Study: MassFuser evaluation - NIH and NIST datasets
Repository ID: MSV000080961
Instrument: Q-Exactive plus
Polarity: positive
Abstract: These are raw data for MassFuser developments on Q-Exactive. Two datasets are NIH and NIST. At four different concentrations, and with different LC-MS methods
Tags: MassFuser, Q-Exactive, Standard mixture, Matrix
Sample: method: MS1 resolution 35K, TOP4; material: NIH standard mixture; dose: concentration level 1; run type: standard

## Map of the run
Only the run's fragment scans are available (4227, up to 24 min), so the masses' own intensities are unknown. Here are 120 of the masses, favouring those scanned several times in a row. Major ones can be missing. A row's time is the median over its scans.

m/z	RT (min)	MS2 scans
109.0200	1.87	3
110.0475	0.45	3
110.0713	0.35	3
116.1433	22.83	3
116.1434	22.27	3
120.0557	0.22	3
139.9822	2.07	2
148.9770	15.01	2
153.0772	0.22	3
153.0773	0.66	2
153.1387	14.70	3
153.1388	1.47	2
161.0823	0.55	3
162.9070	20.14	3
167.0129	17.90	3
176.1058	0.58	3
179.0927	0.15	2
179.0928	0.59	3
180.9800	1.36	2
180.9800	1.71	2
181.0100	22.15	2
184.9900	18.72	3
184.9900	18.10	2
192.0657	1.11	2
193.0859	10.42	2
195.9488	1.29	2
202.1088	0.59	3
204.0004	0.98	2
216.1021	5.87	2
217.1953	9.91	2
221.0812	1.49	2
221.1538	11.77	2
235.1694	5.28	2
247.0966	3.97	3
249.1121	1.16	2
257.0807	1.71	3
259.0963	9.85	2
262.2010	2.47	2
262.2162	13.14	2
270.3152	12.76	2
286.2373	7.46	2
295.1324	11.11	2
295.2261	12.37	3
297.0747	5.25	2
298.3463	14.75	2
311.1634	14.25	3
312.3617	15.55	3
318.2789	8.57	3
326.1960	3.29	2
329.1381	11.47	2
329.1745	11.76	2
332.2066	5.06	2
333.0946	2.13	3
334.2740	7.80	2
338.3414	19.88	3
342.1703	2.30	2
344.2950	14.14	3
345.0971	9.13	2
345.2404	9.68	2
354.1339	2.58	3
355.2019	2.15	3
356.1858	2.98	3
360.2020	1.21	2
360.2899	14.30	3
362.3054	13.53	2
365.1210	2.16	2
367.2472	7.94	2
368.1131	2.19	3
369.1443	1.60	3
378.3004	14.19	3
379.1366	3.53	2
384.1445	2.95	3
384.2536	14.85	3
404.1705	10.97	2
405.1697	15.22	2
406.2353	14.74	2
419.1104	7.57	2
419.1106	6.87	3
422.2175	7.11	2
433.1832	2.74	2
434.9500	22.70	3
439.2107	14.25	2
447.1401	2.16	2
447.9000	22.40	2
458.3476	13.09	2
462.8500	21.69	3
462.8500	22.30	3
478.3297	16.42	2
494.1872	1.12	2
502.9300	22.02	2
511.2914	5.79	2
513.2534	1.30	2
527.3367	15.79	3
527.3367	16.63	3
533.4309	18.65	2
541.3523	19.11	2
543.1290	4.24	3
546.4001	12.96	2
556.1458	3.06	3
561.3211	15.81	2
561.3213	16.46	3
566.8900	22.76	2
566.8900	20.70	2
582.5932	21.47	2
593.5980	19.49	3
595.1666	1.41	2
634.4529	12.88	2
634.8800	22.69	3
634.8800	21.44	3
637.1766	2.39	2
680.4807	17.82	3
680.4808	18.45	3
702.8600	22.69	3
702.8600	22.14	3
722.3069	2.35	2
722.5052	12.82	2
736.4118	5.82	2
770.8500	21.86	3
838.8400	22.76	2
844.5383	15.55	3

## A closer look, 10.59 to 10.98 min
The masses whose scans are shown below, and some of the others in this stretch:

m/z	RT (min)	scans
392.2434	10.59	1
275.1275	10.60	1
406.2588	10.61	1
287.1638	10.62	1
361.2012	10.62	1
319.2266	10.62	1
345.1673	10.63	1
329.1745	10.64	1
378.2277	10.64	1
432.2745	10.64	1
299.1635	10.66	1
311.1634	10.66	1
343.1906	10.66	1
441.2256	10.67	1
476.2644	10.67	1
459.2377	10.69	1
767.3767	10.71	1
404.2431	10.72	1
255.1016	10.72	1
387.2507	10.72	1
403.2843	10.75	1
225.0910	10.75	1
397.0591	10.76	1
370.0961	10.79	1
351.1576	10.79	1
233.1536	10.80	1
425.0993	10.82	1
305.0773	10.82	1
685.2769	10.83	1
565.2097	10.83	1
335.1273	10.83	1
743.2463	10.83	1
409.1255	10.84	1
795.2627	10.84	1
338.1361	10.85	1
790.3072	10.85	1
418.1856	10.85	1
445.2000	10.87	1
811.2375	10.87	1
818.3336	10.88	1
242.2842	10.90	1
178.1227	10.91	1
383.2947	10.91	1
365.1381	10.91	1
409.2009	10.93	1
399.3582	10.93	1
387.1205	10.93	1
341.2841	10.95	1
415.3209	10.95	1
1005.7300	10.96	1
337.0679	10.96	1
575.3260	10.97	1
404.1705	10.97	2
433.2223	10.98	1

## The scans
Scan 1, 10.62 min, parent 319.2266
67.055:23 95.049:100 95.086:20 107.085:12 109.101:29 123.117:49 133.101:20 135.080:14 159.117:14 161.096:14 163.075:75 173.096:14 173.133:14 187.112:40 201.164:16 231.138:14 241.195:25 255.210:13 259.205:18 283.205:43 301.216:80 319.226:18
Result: Composition C20H31O3+; not identified further.
Candidates for C20H30O3 [M+H]+, with the chance of each: Prehispanolone, CC1C(=O)CC2C(C)(C)CCCC2(C)C12CCC1(C=COC1)O2: 0.14; not listed: 0.86
Annotated peaks: 67.055 C5H7+; 95.049 C6H7O+; 95.086 C7H11+; 107.085 C8H11+; 109.101 C8H13+; 123.117 C9H15+ (C11H16O3 lost); 133.101 C10H13+ (C10H18O3 lost); 135.080 C9H11O+ (C11H20O2 lost); 159.117 C12H15+ (C8H16O3 lost); 161.096 C11H13O+ (C9H18O2 lost); 163.075 C10H11O2+ (C10H20O lost); 173.096 C12H13O+ (C8H18O2 lost); 173.133 C13H17+ (C7H14O3 lost); 187.112 C13H15O+ (C7H16O2 lost); 201.164 C15H21+ (C5H10O3 lost); 231.138 C15H19O2+ (C5H12O lost); 241.195 C18H25+ (C2H6O3 lost); 255.210 C19H27+ (CH2O2 + H2O lost); 259.205 C18H27O+ (C2H4O2 lost); 283.205 C20H27O+ (2 H2O lost); 301.216 C20H29O2+ (H2O lost); 319.226 C20H31O3+ precursor

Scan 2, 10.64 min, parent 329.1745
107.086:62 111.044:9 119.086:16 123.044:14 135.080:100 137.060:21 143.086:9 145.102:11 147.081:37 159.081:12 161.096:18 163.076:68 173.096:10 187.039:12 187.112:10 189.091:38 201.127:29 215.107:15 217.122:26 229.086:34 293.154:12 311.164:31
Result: Composition C20H25O4+; not identified further.
Annotated peaks: 107.086 C8H11+; 111.044 C6H7O2+; 119.086 C9H11+; 123.044 C7H7O2+; 135.080 C9H11O+ (C11H14O3 lost); 137.060 C8H9O2+ (C12H16O2 lost); 143.086 C11H11+ (C9H14O4 lost); 145.102 C11H13+ (C9H12O4 lost); 147.081 C10H11O+ (C10H14O3 lost); 159.081 C11H11O+ (C9H14O3 lost); 161.096 C11H13O+ (C9H12O3 lost); 163.076 C10H11O2+ (C10H14O2 lost); 173.096 C12H13O+ (C8H12O3 lost); 187.039 C11H7O3+ (C9H18O lost); 187.112 C13H15O+ (C7H10O3 lost); 189.091 C12H13O2+ (C8H12O2 lost); 201.127 C14H17O+ (C6H8O3 lost); 215.107 C14H15O2+ (C6H10O2 lost); 217.122 C14H17O2+ (C6H8O2 lost); 229.086 C14H13O3+ (C6H12O lost); 293.154 C20H21O2+ (2 H2O lost); 311.164 C20H23O3+ (H2O lost)

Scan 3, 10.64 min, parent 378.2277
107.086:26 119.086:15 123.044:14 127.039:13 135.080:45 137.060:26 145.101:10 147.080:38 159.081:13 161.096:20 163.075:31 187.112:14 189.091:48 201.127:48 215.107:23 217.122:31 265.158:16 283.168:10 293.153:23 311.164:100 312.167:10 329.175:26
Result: Composition C21H32NO5+; not identified further.
Annotated peaks: 107.086 C8H11+; 119.086 C9H11+; 123.044 C7H7O2+; 127.039 C6H7O3+; 135.080 C9H11O+; 137.060 C8H9O2+; 145.101 C11H13+; 147.080 C10H11O+; 159.081 C11H11O+; 161.096 C11H13O+; 163.075 C10H11O2+; 187.112 C13H15O+ (C8H17NO4 lost); 189.091 C12H13O2+ (C9H19NO3 lost); 201.127 C14H17O+ (C7H15NO4 lost); 215.107 C14H15O2+ (C7H17NO3 lost); 217.122 C14H17O2+ (C7H15NO3 lost); 265.158 C19H21O+; 293.153 C20H21O2+; 311.164 C20H23O3+; 329.175 C20H25O4+

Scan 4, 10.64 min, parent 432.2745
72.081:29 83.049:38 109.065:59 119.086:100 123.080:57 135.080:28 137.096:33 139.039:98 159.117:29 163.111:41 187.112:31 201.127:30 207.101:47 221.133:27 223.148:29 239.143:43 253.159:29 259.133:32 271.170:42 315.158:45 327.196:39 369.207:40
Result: Composition C25H38NO5+; not identified further.
Annotated peaks: 72.081 C4H10N+; 83.049 C5H7O+; 109.065 C7H9O+; 119.086 C9H11+; 123.080 C8H11O+; 135.080 C9H11O+; 137.096 C9H13O+; 139.039 C7H7O3+; 159.117 C12H15+; 163.111 C11H15O+; 187.112 C13H15O+; 201.127 C14H17O+; 207.101 C12H15O3+; 221.133 C17H17+; 223.148 C17H19+; 239.143 C17H19O+ (C8H19NO4 lost); 253.159 C18H21O+ (C7H17NO4 lost); 259.133 C16H19O3+ (C9H19NO2 lost); 271.170 C18H23O2+ (C7H15NO3 lost); 315.158 C19H23O4+ (C6H15NO lost); 327.196 C21H27O3+ (C4H11NO2 lost); 369.207 C23H29O4+

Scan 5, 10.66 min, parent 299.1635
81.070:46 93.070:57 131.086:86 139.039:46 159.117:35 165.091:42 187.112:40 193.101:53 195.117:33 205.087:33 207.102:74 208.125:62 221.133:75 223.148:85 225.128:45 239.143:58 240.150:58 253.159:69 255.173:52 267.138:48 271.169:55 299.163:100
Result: Best ion formula, uncertain: C19H23O3+.
Annotated peaks: 81.070 C6H9+; 93.070 C7H9+; 131.086 C10H11+ (C9H12O3 lost); 139.039 C7H7O3+ (C12H16 lost); 159.117 C12H15+ (C7H8O3 lost); 165.091 C10H13O2+ (C9H10O lost); 187.112 C13H15O+ (C6H8O2 lost); 193.101 C15H13+ (C4H10O3 lost); 195.117 C15H15+ (C4H8O3 lost); 205.087 C12H13O3+ (C7H10 lost); 207.102 C12H15O3+ (C7H8 lost); 208.125 C16H16+•; 221.133 C17H17+ (C2H6O3 lost); 223.148 C17H19+ (C2H4O3 lost); 225.128 C16H17O+ (C3H6O2 lost); 239.143 C17H19O+ (C2H4O2 lost); 240.150 C17H20O+•; 253.159 C18H21O+ (CH2O2 lost); 267.138 C18H19O2+ (CH4O lost); 271.169 C18H23O2+ (CO lost); 299.163 C19H23O3+ precursor

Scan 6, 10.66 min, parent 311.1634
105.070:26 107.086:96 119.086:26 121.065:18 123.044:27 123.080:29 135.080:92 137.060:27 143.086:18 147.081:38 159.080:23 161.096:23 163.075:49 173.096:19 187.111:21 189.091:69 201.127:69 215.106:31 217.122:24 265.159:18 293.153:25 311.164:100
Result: Composition C20H23O3+; not identified further.
Annotated peaks: 105.070 C8H9+; 107.086 C8H11+; 119.086 C9H11+ (C11H12O3 lost); 121.065 C8H9O+ (C12H14O2 lost); 123.044 C7H7O2+ (C13H16O lost); 123.080 C8H11O+ (C12H12O2 lost); 135.080 C9H11O+ (C11H12O2 lost); 137.060 C8H9O2+ (C12H14O lost); 143.086 C11H11+ (C9H12O3 lost); 147.081 C10H11O+ (C10H12O2 lost); 159.080 C11H11O+ (C9H12O2 lost); 161.096 C11H13O+ (C9H10O2 lost); 163.075 C10H11O2+ (C10H12O lost); 173.096 C12H13O+ (C8H10O2 lost); 187.111 C13H15O+ (C7H8O2 lost); 189.091 C12H13O2+ (C8H10O lost); 201.127 C14H17O+ (C6H6O2 lost); 215.106 C14H15O2+ (C6H8O lost); 217.122 C14H17O2+ (C6H6O lost); 265.159 C19H21O+ (CH2O2 lost); 293.153 C20H21O2+ (H2O lost); 311.164 C20H23O3+ precursor

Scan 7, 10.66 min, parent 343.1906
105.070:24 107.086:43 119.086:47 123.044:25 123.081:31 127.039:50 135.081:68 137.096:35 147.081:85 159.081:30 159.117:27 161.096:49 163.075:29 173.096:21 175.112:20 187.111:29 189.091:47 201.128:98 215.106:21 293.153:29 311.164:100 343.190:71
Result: Composition C21H27O4+; not identified further.
Annotated peaks: 105.070 C8H9+; 107.086 C8H11+; 119.086 C9H11+; 123.044 C7H7O2+; 123.081 C8H11O+; 127.039 C6H7O3+; 135.081 C9H11O+; 137.096 C9H13O+; 147.081 C10H11O+ (C11H16O3 lost); 159.081 C11H11O+ (C10H16O3 lost); 159.117 C12H15+ (C9H12O4 lost); 161.096 C11H13O+ (C10H14O3 lost); 163.075 C10H11O2+ (C11H16O2 lost); 173.096 C12H13O+ (C9H14O3 lost); 175.112 C12H15O+ (C9H12O3 lost); 187.111 C13H15O+ (C8H12O3 lost); 189.091 C12H13O2+ (C9H14O2 lost); 201.128 C14H17O+ (C7H10O3 lost); 215.106 C14H15O2+ (C7H12O2 lost); 293.153 C20H21O2+; 311.164 C20H23O3+ (CH4O lost); 343.190 C21H27O4+ precursor

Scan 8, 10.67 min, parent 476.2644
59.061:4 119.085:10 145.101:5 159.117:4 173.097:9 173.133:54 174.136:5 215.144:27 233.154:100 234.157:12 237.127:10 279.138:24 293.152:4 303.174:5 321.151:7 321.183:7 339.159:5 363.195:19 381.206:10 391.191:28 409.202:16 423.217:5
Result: Likely formula C26H34O7 ([M+NH4]+, ion C26H38NO7+).
Annotated peaks: 119.085 C9H11+; 145.101 C11H13+; 159.117 C12H15+; 173.097 C12H13O+; 173.133 C13H17+; 215.144 C15H19O+; 233.154 C15H21O2+; 237.127 C17H17O+; 363.195 C24H27O3+; 381.206 C24H29O4+; 391.191 C25H27O4+; 409.202 C25H29O5+; 423.217 C26H31O5+ (2 H2O + NH3 lost)

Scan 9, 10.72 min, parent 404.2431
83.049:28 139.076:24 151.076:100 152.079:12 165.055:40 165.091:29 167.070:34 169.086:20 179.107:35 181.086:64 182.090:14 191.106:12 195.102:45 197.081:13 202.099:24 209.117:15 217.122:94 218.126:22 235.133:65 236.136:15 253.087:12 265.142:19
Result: Best ion formula, uncertain: C23H34NO5+.
Annotated peaks: 83.049 C5H7O+; 139.076 C8H11O2+; 151.076 C9H11O2+; 165.055 C9H9O3+; 165.091 C10H13O2+; 167.070 C9H11O3+; 169.086 C9H13O3+; 179.107 C11H15O2+; 181.086 C10H13O3+; 191.106 C12H15O2+; 195.102 C11H15O3+; 197.081 C10H13O4+; 202.099 C13H14O2+•; 209.117 C12H17O3+ (C11H17NO2 lost); 217.122 C14H17O2+ (C9H17NO3 lost); 235.133 C14H19O3+ (C9H15NO2 lost)

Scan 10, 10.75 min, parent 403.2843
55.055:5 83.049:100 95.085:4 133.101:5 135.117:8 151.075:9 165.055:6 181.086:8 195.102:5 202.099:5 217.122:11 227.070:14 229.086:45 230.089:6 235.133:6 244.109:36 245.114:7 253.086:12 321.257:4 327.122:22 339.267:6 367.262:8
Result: Composition C25H39O4+; not identified further. Class: Prenol lipids.
Annotated peaks: 55.055 C4H7+; 83.049 C5H7O+; 95.085 C7H11+; 133.101 C10H13+; 135.117 C10H15+; 151.075 C9H11O2+; 165.055 C9H9O3+; 181.086 C10H13O3+; 195.102 C11H15O3+; 217.122 C14H17O2+ (C11H22O2 lost); 235.133 C14H19O3+ (C11H20O lost); 244.109 C15H16O3+•; 321.257 C24H33+; 339.267 C24H35O+ (CH2O2 + H2O lost); 367.262 C25H35O2+ (2 H2O lost)

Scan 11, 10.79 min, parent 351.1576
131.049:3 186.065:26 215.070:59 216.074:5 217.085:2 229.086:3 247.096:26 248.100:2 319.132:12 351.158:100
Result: Composition C22H23O4+; not identified further.
Annotated peaks: 131.049 C9H7O+; 215.070 C13H11O3+ (C9H12O lost); 229.086 C14H13O3+ (C8H10O lost); 247.096 C14H15O4+ (C8H8 lost); 319.132 C21H19O3+ (CH4O lost); 351.158 C22H23O4+ precursor

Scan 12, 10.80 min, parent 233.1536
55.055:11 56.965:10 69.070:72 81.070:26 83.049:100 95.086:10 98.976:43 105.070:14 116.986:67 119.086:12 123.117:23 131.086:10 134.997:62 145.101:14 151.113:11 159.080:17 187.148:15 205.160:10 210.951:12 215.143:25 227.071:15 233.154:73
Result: Composition C15H21O2+; not identified further.
Candidates for C15H22O3 [M+H-H2O]+, with the chance of each: 2-cis,4-trans-xanthoxin, CC(C=CC12OC1(C)CC(O)CC2(C)C)=CC=O: 0.11; not listed: 0.89
Annotated peaks: 55.055 C4H7+ (C11H14O2 lost); 69.070 C5H9+ (C10H12O2 lost); 81.070 C6H9+ (C9H12O2 lost); 83.049 C5H7O+ (C10H14O lost); 95.086 C7H11+ (C8H10O2 lost); 105.070 C8H9+ (C7H12O2 lost); 119.086 C9H11+ (C6H10O2 lost); 123.117 C9H15+ (C6H6O2 lost); 131.086 C10H11+ (C5H10O2 lost); 145.101 C11H13+ (C4H8O2 lost); 151.113 C10H15O+ (C5H6O lost); 159.080 C11H11O+ (C4H10O lost); 187.148 C14H19+ (CH2O2 lost); 205.160 C14H21O+ (CO lost); 215.143 C15H19O+ (H2O lost); 233.154 C15H21O2+ precursor

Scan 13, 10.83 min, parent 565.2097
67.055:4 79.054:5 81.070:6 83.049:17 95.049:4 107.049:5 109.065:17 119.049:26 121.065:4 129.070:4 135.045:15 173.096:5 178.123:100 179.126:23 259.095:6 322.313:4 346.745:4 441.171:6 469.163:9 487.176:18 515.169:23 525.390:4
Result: By mass alone: 109.065 C7H9O+, 107.049 C7H7O+, 83.049 C5H7O+, 81.070 C6H9+.

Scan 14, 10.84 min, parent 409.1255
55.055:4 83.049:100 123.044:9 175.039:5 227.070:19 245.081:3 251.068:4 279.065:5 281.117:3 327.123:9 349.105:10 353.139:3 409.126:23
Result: Composition C21H22NaO7+; not identified further. Class: Coumarins and derivatives.
Annotated peaks: 55.055 C4H7+; 83.049 C5H7O+; 123.044 C7H7O2+; 175.039 C10H7O3+; 227.070 C14H11O3+ (C7H11NaO4 lost); 279.065 C17H11O4+; 327.123 C19H19O5+ (C2H3NaO2 lost); 349.105 C19H18NaO5+ (C2H4O2 lost); 409.126 C21H22NaO7+ precursor

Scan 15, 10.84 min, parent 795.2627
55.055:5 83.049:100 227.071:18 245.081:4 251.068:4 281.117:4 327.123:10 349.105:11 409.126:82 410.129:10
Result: Composition C42H44NaO14+; not identified further. Class: Coumarins and derivatives.
Annotated peaks: 55.055 C4H7+; 83.049 C5H7O+; 227.071 C14H11O3+; 251.068 C14H12NaO3+; 281.117 C18H17O3+; 327.123 C19H19O5+; 349.105 C19H18NaO5+; 409.126 C21H22NaO7+

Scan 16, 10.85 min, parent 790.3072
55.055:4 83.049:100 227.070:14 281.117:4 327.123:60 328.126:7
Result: [2M+NH4]+ of C21H22O7; probably CC=C(C)C(=O)OC1c2c(ccc3ccc(=O)oc23)OC(C)(C)C1OC(C)=O or a near isomer. Class: Coumarins and derivatives. Another ion of the same compound would help confirm this.
Annotated peaks: 83.049 C5H7O+; 227.070 C14H11O3+; 327.123 C19H19O5+

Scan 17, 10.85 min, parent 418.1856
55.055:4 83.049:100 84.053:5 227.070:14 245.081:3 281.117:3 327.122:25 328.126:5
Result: Likely formula C22H24O7 ([M+NH4]+, ion C22H28NO7+). Class: Coumarins and derivatives.
Candidates for C22H24O7 [M+NH4]+, with the chance of each: CCC(=O)OC1c2c(ccc3ccc(=O)oc23)OC(C)(C)C1OC(=O)C=C(C)C (in silico): 0.17; CC=C(C)C(=O)OC1C(OC(=O)CC)c2c(ccc3ccc(=O)oc23)OC1(C)C (in silico): 0.05; not listed: 0.78
Annotated peaks: 83.049 C5H7O+; 227.070 C14H11O3+ (C8H17NO4 lost); 327.122 C19H19O5+ (C3H9NO2 lost)

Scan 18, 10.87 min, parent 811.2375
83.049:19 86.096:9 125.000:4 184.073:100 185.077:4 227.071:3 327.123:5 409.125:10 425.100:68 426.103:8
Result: Appears at about the same time as scan 16, and together they fit one molecule, C21H22O7, as [2M+NH4]+ there and [2M+K]+ here. From this scan alone: By mass alone: 86.096 C5H12N+, 83.049 C5H7O+.

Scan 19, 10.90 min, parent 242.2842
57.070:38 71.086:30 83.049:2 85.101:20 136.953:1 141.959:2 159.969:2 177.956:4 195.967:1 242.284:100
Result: Composition C16H36N+; not identified further. Class: Organonitrogen compounds.
Annotated peaks: 57.070 C4H9+ (C12H27N lost); 71.086 C5H11+ (C11H25N lost); 85.101 C6H13+ (C10H23N lost); 242.284 C16H36N+ precursor

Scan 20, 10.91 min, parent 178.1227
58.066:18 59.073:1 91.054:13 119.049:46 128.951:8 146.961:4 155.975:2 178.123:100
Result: Composition C11H16NO+; not identified further.
Candidates for C11H16NO [M]+, with the chance of each: (3-formylphenyl)methyl-trimethylazanium, C[N+](C)(C)Cc1cccc(C=O)c1: 0.34; (2-formylphenyl)methyl-trimethylazanium, C[N+](C)(C)Cc1ccccc1C=O: 0.27; trimethyl(phenacyl)azanium, C[N+](C)(C)CC(=O)c1ccccc1: 0.16; (4-formylphenyl)methyl-trimethylazanium, C[N+](C)(C)Cc1ccc(C=O)cc1: 0.04; not listed: 0.19
Annotated peaks: 58.066 C3H8N+ (C8H8O lost); 91.054 C7H7+ (C4H9NO lost); 119.049 C8H7O+ (C3H9N lost); 178.123 C11H16NO+ precursor

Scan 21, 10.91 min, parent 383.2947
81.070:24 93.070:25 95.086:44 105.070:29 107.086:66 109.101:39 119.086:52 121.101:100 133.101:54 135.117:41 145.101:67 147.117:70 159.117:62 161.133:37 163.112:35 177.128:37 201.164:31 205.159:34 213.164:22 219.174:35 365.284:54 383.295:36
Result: Composition C26H39O2+; not identified further.
Annotated peaks: 81.070 C6H9+; 93.070 C7H9+; 95.086 C7H11+; 105.070 C8H9+; 107.086 C8H11+; 109.101 C8H13+; 119.086 C9H11+; 121.101 C9H13+; 133.101 C10H13+; 135.117 C10H15+; 145.101 C11H13+; 147.117 C11H15+; 159.117 C12H15+; 161.133 C12H17+; 163.112 C11H15O+; 177.128 C12H17O+; 201.164 C15H21+ (C11H18O2 lost); 205.159 C14H21O+ (C12H18O lost); 213.164 C16H21+ (C10H18O2 lost); 219.174 C15H23O+ (C11H16O lost); 365.284 C26H37O+ (H2O lost); 383.295 C26H39O2+ precursor

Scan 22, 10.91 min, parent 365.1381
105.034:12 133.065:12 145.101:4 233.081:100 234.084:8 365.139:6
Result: Ranked ion formulas (unconfirmed): C22H21O5+, score 0.79; C14H25N2O7S+, score 0.20. Under C22H21O5+: assigned product ions: 233.081 C13H13O4+, 133.065 C9H9O+, 105.034 C7H5O+.

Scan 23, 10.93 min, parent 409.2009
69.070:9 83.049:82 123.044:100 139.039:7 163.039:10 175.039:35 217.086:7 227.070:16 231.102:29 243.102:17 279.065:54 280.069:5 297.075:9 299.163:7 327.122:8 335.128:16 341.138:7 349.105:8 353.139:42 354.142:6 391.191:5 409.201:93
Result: Tentative: 3-(2,4-dihydroxyphenyl)-7-hydroxy-6,8-bis(3-methylbut-2-enyl)-2,3-dihydrochromen-4-one (C25H28O5, [M+H]+), CC(C)=CCc1cc2c(c(CC=C(C)C)c1O)OCC(c1ccc(O)cc1O)C2=O, or a close isomer. (Phenylpropanoids and polyketides > Isoflavonoids).
Annotated peaks: 69.070 C5H9+; 123.044 C7H7O2+; 139.039 C7H7O3+; 163.039 C9H7O3+; 175.039 C10H7O3+; 217.086 C13H13O3+ (C12H16O2 lost); 231.102 C14H15O3+ (C11H14O2 lost); 243.102 C15H15O3+ (C10H14O2 lost); 279.065 C17H11O4+ (C8H18O lost); 297.075 C17H13O5+ (C8H16 lost); 299.163 C19H23O3+ (C6H6O2 lost); 335.128 C21H19O4+ (C4H10O lost); 341.138 C20H21O5+ (C5H8 lost); 353.139 C21H21O5+ (C4H8 lost); 391.191 C25H27O4+ (H2O lost); 409.201 C25H29O5+ precursor

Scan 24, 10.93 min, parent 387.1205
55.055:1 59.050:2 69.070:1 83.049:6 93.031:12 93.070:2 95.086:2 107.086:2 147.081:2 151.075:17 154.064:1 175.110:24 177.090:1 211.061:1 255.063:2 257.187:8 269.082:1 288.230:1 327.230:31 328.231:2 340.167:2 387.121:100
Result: By mass alone: 107.086 C8H11+, 95.086 C7H11+, 93.070 C7H9+, 83.049 C5H7O+, 59.050 C3H7O+.

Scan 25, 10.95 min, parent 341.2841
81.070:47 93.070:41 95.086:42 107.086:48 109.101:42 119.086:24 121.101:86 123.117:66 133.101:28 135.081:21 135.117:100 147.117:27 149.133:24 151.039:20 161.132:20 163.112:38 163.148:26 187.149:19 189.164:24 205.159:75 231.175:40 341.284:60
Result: Composition C24H37O+; not identified further.
Annotated peaks: 81.070 C6H9+; 93.070 C7H9+; 95.086 C7H11+; 107.086 C8H11+; 109.101 C8H13+; 119.086 C9H11+; 121.101 C9H13+; 123.117 C9H15+; 133.101 C10H13+; 135.081 C9H11O+; 135.117 C10H15+; 147.117 C11H15+ (C13H22O lost); 149.133 C11H17+ (C13H20O lost); 161.132 C12H17+ (C12H20O lost); 163.112 C11H15O+ (C13H22 lost); 163.148 C12H19+ (C12H18O lost); 187.149 C14H19+ (C10H18O lost); 189.164 C14H21+ (C10H16O lost); 205.159 C14H21O+ (C10H16 lost); 231.175 C16H23O+ (C8H14 lost); 341.284 C24H37O+ precursor

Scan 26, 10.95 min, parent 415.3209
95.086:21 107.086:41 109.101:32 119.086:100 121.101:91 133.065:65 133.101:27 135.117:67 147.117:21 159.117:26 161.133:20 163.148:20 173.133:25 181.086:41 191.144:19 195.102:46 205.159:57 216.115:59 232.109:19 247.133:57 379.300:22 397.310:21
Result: Composition C27H43O3+; not identified further.
Annotated peaks: 95.086 C7H11+; 107.086 C8H11+; 109.101 C8H13+; 119.086 C9H11+; 121.101 C9H13+; 133.065 C9H9O+; 133.101 C10H13+; 135.117 C10H15+; 147.117 C11H15+; 159.117 C12H15+; 161.133 C12H17+; 163.148 C12H19+; 173.133 C13H17+; 181.086 C10H13O3+; 191.144 C13H19O+; 195.102 C11H15O3+; 205.159 C14H21O+; 216.115 C14H16O2+•; 232.109 C14H16O3+•; 247.133 C15H19O3+ (C12H24 lost); 379.300 C27H39O+ (2 H2O lost); 397.310 C27H41O2+ (H2O lost)

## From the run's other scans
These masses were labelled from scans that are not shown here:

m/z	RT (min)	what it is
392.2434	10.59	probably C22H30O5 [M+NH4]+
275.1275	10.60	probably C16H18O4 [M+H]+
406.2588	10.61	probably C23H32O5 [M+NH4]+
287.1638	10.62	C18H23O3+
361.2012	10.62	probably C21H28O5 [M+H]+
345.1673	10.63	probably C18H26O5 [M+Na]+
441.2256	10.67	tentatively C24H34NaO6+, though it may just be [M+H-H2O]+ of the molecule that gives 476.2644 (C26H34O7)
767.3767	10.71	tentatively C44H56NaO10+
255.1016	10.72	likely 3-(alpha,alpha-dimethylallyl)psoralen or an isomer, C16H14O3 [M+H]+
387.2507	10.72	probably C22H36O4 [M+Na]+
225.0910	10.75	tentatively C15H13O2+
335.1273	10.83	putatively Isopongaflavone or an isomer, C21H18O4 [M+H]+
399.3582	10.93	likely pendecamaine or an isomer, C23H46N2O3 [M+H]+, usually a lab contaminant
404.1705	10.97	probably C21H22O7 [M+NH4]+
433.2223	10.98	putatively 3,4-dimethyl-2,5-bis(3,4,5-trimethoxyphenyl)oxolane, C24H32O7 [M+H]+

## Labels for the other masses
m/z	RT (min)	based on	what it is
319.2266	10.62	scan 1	C20H31O3+
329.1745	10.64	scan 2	C20H25O4+
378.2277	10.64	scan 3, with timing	probably [M+NH4]+ of the molecule that gives 361.2012 (C21H28O5)
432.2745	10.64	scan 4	C25H38NO5+
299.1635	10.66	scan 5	tentatively C19H23O3+
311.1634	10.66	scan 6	C20H23O3+
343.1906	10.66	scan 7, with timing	probably [M+H-H2O]+ of the molecule that gives 361.2012 (C21H28O5)
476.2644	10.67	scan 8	probably C26H34O7 [M+NH4]+
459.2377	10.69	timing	probably [M+H]+ of the molecule that gives 476.2644 (C26H34O7)
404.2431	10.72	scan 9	tentatively C23H34NO5+
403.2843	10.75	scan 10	C25H39O4+
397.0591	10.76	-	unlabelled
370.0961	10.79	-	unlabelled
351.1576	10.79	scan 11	C22H23O4+
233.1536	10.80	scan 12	C15H21O2+
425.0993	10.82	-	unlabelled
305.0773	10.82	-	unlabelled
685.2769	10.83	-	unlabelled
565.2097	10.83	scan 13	unlabelled
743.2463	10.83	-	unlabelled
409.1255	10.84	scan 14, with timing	probably [M+Na]+ of the molecule that gives 790.3072 (C21H22O7)
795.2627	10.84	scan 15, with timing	probably [2M+Na]+ of the molecule that gives 790.3072 (C21H22O7)
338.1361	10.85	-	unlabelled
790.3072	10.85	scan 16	likely CC=C(C)C(=O)OC1c2c(ccc3ccc(=O)oc23)OC(C)(C)C1OC(C)=O or an isomer, C21H22O7 [2M+NH4]+
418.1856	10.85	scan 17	probably C22H24O7 [M+NH4]+
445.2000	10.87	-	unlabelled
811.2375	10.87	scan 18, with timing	probably [2M+K]+ of the molecule that gives 790.3072 (C21H22O7)
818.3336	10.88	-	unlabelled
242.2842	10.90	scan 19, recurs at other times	C16H36N+ (perhaps background, or a peak's tail)
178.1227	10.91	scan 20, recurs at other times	C11H16NO+ (perhaps background, or a peak's tail)
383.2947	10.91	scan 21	C26H39O2+
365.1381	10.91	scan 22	unlabelled
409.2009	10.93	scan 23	tentatively 3-(2,4-dihydroxyphenyl)-7-hydroxy-6,8-bis(3-methylbut-2-enyl)-2,3-dihydrochromen-4-one or an isomer, C25H28O5 [M+H]+
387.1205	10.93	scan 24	unlabelled
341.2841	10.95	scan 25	C24H37O+
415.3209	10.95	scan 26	C27H43O3+
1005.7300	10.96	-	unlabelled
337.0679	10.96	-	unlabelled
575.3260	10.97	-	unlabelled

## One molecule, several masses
- At 10.62 min, 3 masses probably come from one molecule, C21H28O5: 361.2012 [M+H]+, 378.2277 [M+NH4]+ and 343.1906 [M+H-H2O]+.
- At 10.67 min, 2 masses probably come from one molecule, C26H34O7: 476.2644 [M+NH4]+ and 459.2377 [M+H]+.
- At 10.85 min, 4 masses probably come from one molecule, likely CC=C(C)C(=O)OC1c2c(ccc3ccc(=O)oc23)OC(C)(C)C1OC(C)=O or an isomer (C21H22O7): 790.3072 [2M+NH4]+, 409.1255 [M+Na]+, 795.2627 [2M+Na]+ and 811.2375 [2M+K]+.